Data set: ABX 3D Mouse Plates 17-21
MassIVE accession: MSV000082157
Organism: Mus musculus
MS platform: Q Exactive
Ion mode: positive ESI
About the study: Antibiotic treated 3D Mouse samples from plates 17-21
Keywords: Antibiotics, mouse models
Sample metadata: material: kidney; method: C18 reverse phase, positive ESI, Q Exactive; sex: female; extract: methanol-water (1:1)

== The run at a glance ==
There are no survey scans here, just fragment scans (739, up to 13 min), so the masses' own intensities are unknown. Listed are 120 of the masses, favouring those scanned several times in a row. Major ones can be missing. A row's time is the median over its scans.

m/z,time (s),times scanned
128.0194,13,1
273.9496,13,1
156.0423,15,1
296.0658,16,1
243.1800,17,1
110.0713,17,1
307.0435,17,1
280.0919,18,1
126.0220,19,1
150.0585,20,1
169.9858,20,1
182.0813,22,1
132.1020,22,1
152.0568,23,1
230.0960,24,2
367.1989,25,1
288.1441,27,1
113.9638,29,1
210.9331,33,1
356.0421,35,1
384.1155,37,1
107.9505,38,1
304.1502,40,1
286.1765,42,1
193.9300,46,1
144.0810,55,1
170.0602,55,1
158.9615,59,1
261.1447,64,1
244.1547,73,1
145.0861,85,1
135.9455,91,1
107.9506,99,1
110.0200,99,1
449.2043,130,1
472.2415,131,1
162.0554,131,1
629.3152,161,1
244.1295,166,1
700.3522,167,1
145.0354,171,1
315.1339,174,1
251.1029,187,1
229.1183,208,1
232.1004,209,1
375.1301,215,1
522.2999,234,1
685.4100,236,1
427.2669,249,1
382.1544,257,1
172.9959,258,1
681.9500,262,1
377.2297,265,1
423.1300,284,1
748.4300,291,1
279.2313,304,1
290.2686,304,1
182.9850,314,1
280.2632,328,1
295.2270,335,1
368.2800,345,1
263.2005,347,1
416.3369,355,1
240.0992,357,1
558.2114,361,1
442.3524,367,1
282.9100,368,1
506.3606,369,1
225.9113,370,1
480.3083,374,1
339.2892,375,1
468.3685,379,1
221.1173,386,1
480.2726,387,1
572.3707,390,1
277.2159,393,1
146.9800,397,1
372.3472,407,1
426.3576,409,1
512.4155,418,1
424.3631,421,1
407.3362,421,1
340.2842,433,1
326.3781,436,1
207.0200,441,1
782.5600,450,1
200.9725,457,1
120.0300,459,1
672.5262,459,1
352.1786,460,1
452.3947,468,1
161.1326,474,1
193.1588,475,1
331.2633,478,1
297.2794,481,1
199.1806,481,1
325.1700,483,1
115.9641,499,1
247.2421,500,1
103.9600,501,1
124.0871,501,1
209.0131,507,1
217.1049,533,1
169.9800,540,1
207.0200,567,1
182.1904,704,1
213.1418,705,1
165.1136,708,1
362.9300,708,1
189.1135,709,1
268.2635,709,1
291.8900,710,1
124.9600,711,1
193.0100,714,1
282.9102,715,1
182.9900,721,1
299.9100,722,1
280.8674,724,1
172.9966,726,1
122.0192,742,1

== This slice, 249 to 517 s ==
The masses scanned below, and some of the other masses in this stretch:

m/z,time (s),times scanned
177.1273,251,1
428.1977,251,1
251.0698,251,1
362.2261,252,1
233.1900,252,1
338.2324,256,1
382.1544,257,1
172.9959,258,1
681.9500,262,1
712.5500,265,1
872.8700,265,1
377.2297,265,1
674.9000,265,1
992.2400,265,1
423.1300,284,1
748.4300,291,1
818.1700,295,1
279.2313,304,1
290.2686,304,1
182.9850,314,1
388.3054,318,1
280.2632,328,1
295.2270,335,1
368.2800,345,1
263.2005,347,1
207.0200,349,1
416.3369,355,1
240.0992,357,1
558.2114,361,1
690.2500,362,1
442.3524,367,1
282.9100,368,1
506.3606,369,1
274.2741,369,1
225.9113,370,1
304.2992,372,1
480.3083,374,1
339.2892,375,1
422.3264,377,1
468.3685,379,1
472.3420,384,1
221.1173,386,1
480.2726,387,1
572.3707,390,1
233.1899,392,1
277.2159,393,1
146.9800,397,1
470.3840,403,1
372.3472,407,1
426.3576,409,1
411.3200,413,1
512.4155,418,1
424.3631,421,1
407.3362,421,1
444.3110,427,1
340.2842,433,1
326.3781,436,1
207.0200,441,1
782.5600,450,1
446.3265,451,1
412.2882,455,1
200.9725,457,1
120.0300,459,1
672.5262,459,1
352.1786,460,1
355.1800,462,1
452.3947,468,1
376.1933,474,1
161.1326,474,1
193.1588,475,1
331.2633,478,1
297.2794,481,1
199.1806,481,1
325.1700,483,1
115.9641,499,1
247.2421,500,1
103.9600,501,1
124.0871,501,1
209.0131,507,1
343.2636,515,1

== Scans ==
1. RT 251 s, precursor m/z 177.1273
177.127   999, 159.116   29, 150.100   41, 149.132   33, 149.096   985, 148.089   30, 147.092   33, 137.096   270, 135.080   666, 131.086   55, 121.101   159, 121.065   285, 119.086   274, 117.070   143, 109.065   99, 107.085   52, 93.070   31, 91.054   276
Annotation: Ion formula C12H17O+; adduct and structure open. Class: Phenol ethers.
Assigned peaks:
  91.054 C7H7+
  107.085 C8H11+
  109.065 C7H9O+
  117.070 C9H9+
  119.086 C9H11+
  121.065 C8H9O+
  121.101 C9H13+
  131.086 C10H11+
  135.080 C9H11O+
  137.096 C9H13O+
  149.096 C10H13O+
  177.127 C12H17O+ (precursor)

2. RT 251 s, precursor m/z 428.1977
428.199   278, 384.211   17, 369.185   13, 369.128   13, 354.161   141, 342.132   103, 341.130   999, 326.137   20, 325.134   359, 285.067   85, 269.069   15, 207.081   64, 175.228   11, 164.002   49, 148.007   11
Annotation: Candidate ion formulas, none certain: C24H31NO4P+, score 0.37; C23H27FN3O4+, score 0.17. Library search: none.

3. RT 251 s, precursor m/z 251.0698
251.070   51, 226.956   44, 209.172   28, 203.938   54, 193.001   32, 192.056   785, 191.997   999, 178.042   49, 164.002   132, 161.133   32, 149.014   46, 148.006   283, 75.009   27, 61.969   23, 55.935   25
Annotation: Reads as calcium adduct ion (CaC10H15N2O3+).

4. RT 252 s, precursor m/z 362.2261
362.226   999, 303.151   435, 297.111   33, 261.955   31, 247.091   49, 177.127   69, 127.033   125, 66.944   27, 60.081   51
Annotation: Candidate ion formulas, none certain: C20H32N3OS+, score 0.80. The first would be C20H31N3OS as [M+H]+. If C20H32N3OS+: assigned product ions: 303.151 C17H23N2OS+, 247.091 C13H15N2OS+, 177.127 C12H17O+, 127.033 C5H7N2S+, 60.081 C3H10N+. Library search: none.

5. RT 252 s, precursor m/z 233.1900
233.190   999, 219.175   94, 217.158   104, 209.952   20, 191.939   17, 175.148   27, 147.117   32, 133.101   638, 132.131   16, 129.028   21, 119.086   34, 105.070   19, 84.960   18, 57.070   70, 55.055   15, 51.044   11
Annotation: Ion formula C16H25O+; adduct and structure open.
Assigned peaks:
  57.070 C4H9+
  119.086 C9H11+
  133.101 C10H13+
  147.117 C11H15+
  175.148 C13H19+
  217.158 C15H21O+
  219.175 C15H23O+
  233.190 C16H25O+ (precursor)

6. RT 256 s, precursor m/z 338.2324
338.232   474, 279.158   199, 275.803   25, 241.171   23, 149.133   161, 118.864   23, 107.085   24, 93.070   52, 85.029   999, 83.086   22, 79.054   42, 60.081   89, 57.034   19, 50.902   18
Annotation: [M+H]+ of CAR 12:3, C19H31NO4 (rule-based lipid annotation).
Assigned peaks:
  60.081 C3H10N+
  79.054 C6H7+
  85.029 C4H5O2+
  93.070 C7H9+
  149.133 C11H17+
  338.232 C19H32NO4+ (precursor)

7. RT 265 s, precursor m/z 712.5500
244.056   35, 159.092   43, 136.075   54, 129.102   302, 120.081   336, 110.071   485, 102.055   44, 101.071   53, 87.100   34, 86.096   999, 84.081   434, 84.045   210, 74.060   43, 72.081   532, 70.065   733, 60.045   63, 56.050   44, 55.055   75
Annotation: Fragments with one fitting formula: 129.102 C6H13N2O+, 120.081 C8H10N+, 110.071 C5H8N3+, 101.071 C4H9N2O+, 86.096 C5H12N+, 84.081 C5H10N+, 84.045 C4H6NO+, 72.081 C4H10N+, 70.065 C4H8N+, 60.045 C2H6NO+, 55.055 C4H7+. No formula scored well. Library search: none.

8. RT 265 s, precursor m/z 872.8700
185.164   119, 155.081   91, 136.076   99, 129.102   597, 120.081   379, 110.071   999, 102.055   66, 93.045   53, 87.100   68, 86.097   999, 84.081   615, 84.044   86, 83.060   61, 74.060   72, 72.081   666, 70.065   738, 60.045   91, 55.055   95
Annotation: Fragments with one fitting formula: 136.076 C8H10NO+, 129.102 C6H13N2O+, 120.081 C8H10N+, 110.071 C5H8N3+, 102.055 C4H8NO2+, 93.045 C5H5N2+, 86.097 C5H12N+, 84.081 C5H10N+, 84.044 C4H6NO+, 83.060 C4H7N2+, 74.060 C3H8NO+, 72.081 C4H10N+, 70.065 C4H8N+, 60.045 C2H6NO+, 55.055 C4H7+. No formula scored well. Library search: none.

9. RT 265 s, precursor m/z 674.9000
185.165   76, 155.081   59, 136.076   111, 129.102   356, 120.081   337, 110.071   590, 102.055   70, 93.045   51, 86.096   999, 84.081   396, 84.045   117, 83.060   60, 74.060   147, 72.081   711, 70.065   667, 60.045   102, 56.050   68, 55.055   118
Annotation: Fragments with one fitting formula: 136.076 C8H10NO+, 129.102 C6H13N2O+, 120.081 C8H10N+, 110.071 C5H8N3+, 102.055 C4H8NO2+, 93.045 C5H5N2+, 86.096 C5H12N+, 84.081 C5H10N+, 84.045 C4H6NO+, 83.060 C4H7N2+, 74.060 C3H8NO+, 72.081 C4H10N+, 70.065 C4H8N+, 60.045 C2H6NO+, 56.050 C3H6N+, 55.055 C4H7+. No formula scored well. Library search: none.

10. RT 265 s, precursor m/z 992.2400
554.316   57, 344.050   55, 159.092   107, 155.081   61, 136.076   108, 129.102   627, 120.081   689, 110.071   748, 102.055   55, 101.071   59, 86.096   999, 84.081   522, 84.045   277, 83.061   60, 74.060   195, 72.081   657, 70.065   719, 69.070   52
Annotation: Fragments with one fitting formula: 159.092 C10H11N2+, 136.076 C8H10NO+, 129.102 C6H13N2O+, 120.081 C8H10N+, 110.071 C5H8N3+, 102.055 C4H8NO2+, 101.071 C4H9N2O+, 86.096 C5H12N+, 84.081 C5H10N+, 84.045 C4H6NO+, 83.061 C4H7N2+, 74.060 C3H8NO+, 72.081 C4H10N+, 70.065 C4H8N+, 69.070 C5H9+. No formula scored well. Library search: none.

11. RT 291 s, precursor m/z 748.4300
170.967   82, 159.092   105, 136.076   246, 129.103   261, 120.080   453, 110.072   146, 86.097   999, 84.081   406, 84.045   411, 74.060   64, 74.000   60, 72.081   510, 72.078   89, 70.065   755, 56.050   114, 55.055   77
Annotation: Fragments with one fitting formula: 159.092 C10H11N2+, 136.076 C8H10NO+, 129.103 C6H13N2O+, 120.080 C8H10N+, 86.097 C5H12N+, 84.081 C5H10N+, 84.045 C4H6NO+, 74.060 C3H8NO+, 72.081 C4H10N+, 70.065 C4H8N+, 56.050 C3H6N+, 55.055 C4H7+. No formula scored well. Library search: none.

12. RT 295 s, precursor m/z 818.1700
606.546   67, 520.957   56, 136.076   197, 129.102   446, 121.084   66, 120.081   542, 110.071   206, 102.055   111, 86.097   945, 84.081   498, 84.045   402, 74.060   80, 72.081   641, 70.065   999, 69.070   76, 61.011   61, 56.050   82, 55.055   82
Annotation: Fragments with one fitting formula: 136.076 C8H10NO+, 129.102 C6H13N2O+, 120.081 C8H10N+, 110.071 C5H8N3+, 102.055 C4H8NO2+, 86.097 C5H12N+, 84.081 C5H10N+, 84.045 C4H6NO+, 74.060 C3H8NO+, 72.081 C4H10N+, 70.065 C4H8N+, 69.070 C5H9+, 56.050 C3H6N+, 55.055 C4H7+. No formula scored well. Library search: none.

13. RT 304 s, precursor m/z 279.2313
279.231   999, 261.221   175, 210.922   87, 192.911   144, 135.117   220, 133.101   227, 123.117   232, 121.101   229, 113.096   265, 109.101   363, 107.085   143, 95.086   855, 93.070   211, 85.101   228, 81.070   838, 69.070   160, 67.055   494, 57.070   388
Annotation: Ion formula C18H31O2+; adduct and structure open. Class: Fatty Acyls.
Assigned peaks:
  57.070 C4H9+
  67.055 C5H7+
  69.070 C5H9+
  81.070 C6H9+
  85.101 C6H13+
  93.070 C7H9+
  95.086 C7H11+
  107.085 C8H11+
  109.101 C8H13+
  113.096 C7H13O+
  121.101 C9H13+
  123.117 C9H15+
  133.101 C10H13+
  135.117 C10H15+
  261.221 C18H29O+
  279.231 C18H31O2+ (precursor)

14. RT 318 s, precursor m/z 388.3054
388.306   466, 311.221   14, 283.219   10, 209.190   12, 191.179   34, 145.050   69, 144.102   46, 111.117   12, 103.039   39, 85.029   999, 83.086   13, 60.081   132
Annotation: Fragments are those of a acylcarnitine. Mass fits CAR 14:0;O, C21H41NO5, as [M+H]+.
Assigned peaks:
  60.081 C3H10N+
  85.029 C4H5O2+
  144.102 C7H14NO2+
  145.050 C6H9O4+
  388.306 C21H42NO5+ (precursor)

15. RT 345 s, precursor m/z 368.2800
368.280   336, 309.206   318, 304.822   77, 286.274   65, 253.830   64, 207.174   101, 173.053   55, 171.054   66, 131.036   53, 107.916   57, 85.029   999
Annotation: Ion formula probably C21H38NO4+.
Assigned peaks:
  85.029 C4H5O2+
  207.174 C14H23O+
  286.274 C17H36NO2+
  309.206 C18H29O4+
  368.280 C21H38NO4+ (precursor)

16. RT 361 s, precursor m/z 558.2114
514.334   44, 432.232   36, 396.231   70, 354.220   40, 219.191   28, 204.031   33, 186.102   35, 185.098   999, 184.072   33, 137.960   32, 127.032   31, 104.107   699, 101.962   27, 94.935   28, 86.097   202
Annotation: Fragments with one fitting formula: 104.107 C5H14NO+, 86.097 C5H12N+. No formula scored well. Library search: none.

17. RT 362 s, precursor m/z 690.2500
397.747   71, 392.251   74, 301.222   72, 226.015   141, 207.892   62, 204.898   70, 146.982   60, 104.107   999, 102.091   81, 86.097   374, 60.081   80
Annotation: Fragments with one fitting formula: 104.107 C5H14NO+, 102.091 C5H12NO+, 86.097 C5H12N+, 60.081 C3H10N+. No formula scored well. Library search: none.

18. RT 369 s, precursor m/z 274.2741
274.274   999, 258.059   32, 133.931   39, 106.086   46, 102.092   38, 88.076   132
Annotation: Ion formula C16H36NO2+; adduct and structure open.
Assigned peaks:
  88.076 C4H10NO+
  102.092 C5H12NO+
  106.086 C4H12NO2+
  274.274 C16H36NO2+ (precursor)

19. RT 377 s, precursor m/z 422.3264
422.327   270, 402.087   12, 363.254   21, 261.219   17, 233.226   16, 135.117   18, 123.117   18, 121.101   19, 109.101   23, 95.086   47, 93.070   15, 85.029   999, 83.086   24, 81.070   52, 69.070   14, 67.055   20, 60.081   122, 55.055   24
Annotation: [M+H]+ of CAR 18:3, C25H43NO4 (rule-based lipid annotation).
Assigned peaks:
  60.081 C3H10N+
  81.070 C6H9+
  85.029 C4H5O2+
  95.086 C7H11+
  422.327 C25H44NO4+ (precursor)

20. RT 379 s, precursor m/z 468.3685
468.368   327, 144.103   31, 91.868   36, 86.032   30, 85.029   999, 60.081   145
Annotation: Fragments are those of a acylcarnitine. Mass fits CAR 20:2;O, C27H49NO5, as [M+H]+.
Assigned peaks:
  60.081 C3H10N+
  85.029 C4H5O2+
  468.368 C27H50NO5+ (precursor)

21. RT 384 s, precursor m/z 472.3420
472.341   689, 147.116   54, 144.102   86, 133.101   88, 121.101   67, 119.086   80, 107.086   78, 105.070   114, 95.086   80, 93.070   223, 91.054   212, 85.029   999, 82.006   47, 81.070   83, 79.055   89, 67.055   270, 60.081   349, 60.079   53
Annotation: Ion formula C29H46NO4+; adduct and structure open. Class: Fatty Acyls.
Assigned peaks:
  60.081 C3H10N+
  67.055 C5H7+
  79.055 C6H7+
  81.070 C6H9+
  85.029 C4H5O2+
  91.054 C7H7+
  93.070 C7H9+
  95.086 C7H11+
  105.070 C8H9+
  107.086 C8H11+
  119.086 C9H11+
  121.101 C9H13+
  133.101 C10H13+
  144.102 C7H14NO2+
  147.116 C11H15+
  472.341 C29H46NO4+ (precursor)

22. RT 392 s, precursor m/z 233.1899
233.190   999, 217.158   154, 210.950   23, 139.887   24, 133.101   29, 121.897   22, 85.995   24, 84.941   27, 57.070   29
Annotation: Ion formula probably C16H25O+. The call may need more than this one scan.
Assigned peaks:
  57.070 C4H9+
  133.101 C10H13+
  217.158 C15H21O+
  233.190 C16H25O+ (precursor)
Ranked candidates for C16H24O [M+H]+:
  1-(3,5-ditert-butylphenyl)ethanone, CC(=O)c1cc(C(C)(C)C)cc(C(C)(C)C)c1 (22%)
  none of these (78%)

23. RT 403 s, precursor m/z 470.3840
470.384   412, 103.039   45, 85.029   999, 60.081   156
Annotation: Ion formula C27H52NO5+; adduct and structure open.
Assigned peaks:
  60.081 C3H10N+
  85.029 C4H5O2+
  103.039 C4H7O3+
  470.384 C27H52NO5+ (precursor)

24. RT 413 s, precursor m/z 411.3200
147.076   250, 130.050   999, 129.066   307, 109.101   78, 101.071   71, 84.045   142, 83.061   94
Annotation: Ion C23H43N2O4+, likely [M+H]+ of C23H42N2O4; structure open. Class: Carboxylic acids and derivatives.
Assigned peaks:
  83.061 C4H7N2+
  84.045 C4H6NO+
  101.071 C4H9N2O+
  109.101 C8H13+
  129.066 C5H9N2O2+
  130.050 C5H8NO3+
  147.076 C5H11N2O3+

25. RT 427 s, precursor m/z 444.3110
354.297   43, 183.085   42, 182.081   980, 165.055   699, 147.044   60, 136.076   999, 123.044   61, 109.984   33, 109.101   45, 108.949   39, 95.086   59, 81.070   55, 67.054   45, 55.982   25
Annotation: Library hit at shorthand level: FA 18:2 amide of tyrosine | C27H41NO4 | [M+H]+. Belongs to N-acyl amide.
Assigned peaks:
  81.070 C6H9+
  95.086 C7H11+
  109.101 C8H13+
  123.044 C7H7O2+
  136.076 C8H10NO+
  147.044 C9H7O2+
  165.055 C9H9O3+
  182.081 C9H12NO3+

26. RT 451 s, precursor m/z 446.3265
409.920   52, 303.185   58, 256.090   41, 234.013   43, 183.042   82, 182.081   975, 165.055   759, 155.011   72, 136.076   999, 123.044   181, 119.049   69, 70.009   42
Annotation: Ion formula C27H44NO4+; adduct and structure open. Class: Carboxylic acids and derivatives.
Assigned peaks:
  119.049 C8H7O+
  123.044 C7H7O2+
  136.076 C8H10NO+
  165.055 C9H9O3+
  182.081 C9H12NO3+

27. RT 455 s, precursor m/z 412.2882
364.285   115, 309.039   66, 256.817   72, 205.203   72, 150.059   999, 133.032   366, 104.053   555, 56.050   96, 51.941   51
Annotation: Ion C23H42NO3S+, likely [M+H]+ of C23H41NO3S; structure open. Class: Carboxylic acids and derivatives.
Assigned peaks:
  56.050 C3H6N+
  104.053 C4H10NS+
  133.032 C5H9O2S+
  150.059 C5H12NO2S+
  364.285 C22H38NO3+

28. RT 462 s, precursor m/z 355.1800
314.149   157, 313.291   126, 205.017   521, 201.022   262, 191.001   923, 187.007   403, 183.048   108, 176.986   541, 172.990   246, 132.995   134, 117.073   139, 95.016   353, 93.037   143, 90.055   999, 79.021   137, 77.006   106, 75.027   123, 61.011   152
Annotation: Fragments with one fitting formula: 90.055 C3H8NO2+. No formula scored well. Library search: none.

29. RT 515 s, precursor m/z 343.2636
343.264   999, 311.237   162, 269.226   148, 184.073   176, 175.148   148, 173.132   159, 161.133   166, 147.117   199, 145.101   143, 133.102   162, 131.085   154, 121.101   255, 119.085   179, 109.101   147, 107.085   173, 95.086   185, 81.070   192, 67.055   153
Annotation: Formula only (level 4): ion C23H35O2+; adduct uncertain.
Assigned peaks:
  67.055 C5H7+
  81.070 C6H9+
  95.086 C7H11+
  107.085 C8H11+
  109.101 C8H13+
  119.085 C9H11+
  121.101 C9H13+
  131.085 C10H11+
  133.102 C10H13+
  145.101 C11H13+
  147.117 C11H15+
  161.133 C12H17+
  173.132 C13H17+
  175.148 C13H19+
  269.226 C20H29+
  311.237 C22H31O+
  343.264 C23H35O2+ (precursor)

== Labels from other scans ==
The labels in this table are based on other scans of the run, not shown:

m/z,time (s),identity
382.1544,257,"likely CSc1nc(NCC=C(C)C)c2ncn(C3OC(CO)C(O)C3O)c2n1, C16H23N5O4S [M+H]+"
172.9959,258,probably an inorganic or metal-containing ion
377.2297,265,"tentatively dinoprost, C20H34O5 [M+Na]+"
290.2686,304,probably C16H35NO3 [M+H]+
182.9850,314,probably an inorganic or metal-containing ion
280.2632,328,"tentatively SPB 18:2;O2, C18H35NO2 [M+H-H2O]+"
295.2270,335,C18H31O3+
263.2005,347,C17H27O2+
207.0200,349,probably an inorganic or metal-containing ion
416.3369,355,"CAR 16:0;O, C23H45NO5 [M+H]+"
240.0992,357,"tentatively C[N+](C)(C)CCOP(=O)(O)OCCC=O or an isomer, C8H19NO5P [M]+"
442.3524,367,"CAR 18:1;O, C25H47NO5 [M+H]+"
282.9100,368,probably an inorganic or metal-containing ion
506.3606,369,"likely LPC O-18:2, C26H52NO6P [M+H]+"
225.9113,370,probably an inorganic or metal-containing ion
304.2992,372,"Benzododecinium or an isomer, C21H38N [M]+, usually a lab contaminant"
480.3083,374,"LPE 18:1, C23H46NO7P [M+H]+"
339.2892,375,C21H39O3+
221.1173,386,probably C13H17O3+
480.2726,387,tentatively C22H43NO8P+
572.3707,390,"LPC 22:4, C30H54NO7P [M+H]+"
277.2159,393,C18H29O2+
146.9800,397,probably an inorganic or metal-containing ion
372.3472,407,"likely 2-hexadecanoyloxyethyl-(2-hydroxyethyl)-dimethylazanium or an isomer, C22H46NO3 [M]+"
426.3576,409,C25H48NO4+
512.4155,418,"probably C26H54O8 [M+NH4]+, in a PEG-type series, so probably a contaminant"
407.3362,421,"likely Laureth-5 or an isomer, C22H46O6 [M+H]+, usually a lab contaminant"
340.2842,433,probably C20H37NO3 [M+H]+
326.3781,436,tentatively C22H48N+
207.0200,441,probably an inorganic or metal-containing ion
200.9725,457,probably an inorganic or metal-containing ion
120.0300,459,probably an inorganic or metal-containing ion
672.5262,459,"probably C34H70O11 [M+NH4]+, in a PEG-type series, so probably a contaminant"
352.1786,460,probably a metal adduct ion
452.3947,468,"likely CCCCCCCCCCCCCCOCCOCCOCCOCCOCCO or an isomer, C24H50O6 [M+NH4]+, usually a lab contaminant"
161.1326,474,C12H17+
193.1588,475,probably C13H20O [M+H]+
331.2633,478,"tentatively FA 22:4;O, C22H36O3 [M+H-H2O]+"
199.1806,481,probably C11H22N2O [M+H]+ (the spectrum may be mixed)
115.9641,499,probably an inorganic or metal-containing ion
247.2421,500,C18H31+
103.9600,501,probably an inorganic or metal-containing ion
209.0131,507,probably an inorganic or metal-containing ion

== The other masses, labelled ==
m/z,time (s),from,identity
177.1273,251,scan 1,C12H17O+
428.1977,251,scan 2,unlabelled
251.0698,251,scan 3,probably a calcium adduct ion
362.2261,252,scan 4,unlabelled
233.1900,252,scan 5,C16H25O+
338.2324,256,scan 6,"CAR 12:3, C19H31NO4 [M+H]+"
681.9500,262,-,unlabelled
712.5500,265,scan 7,unlabelled
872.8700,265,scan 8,unlabelled
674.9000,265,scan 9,unlabelled
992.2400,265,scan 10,unlabelled
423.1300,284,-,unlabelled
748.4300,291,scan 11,unlabelled
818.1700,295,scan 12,unlabelled
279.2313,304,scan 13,C18H31O2+
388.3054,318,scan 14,"CAR 14:0;O, C21H41NO5 [M+H]+"
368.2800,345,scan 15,tentatively C21H38NO4+
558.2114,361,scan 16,unlabelled
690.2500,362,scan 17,unlabelled
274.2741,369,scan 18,C16H36NO2+
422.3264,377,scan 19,"CAR 18:3, C25H43NO4 [M+H]+"
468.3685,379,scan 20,"CAR 20:2;O, C27H49NO5 [M+H]+"
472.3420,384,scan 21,C29H46NO4+
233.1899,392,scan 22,tentatively C16H25O+
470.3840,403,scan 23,C27H52NO5+
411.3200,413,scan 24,probably C23H42N2O4 [M+H]+
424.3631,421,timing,"probably [M+NH4]+ of the molecule that gives 407.3362 (likely Laureth-5 or an isomer), usually a lab contaminant"
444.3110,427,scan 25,"putatively FA 18:2 amide of tyrosine, C27H41NO4 [M+H]+"
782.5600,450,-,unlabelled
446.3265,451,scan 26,C27H44NO4+
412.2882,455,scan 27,probably C23H41NO3S [M+H]+
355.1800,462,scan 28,unlabelled
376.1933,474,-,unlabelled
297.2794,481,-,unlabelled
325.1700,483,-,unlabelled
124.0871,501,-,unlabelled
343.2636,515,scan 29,C23H35O2+

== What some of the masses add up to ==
- At 421 s, 2 masses probably come from one molecule, likely Laureth-5 or an isomer (C22H46O6), usually a lab contaminant: 407.3362 [M+H]+ and 424.3631 [M+NH4]+.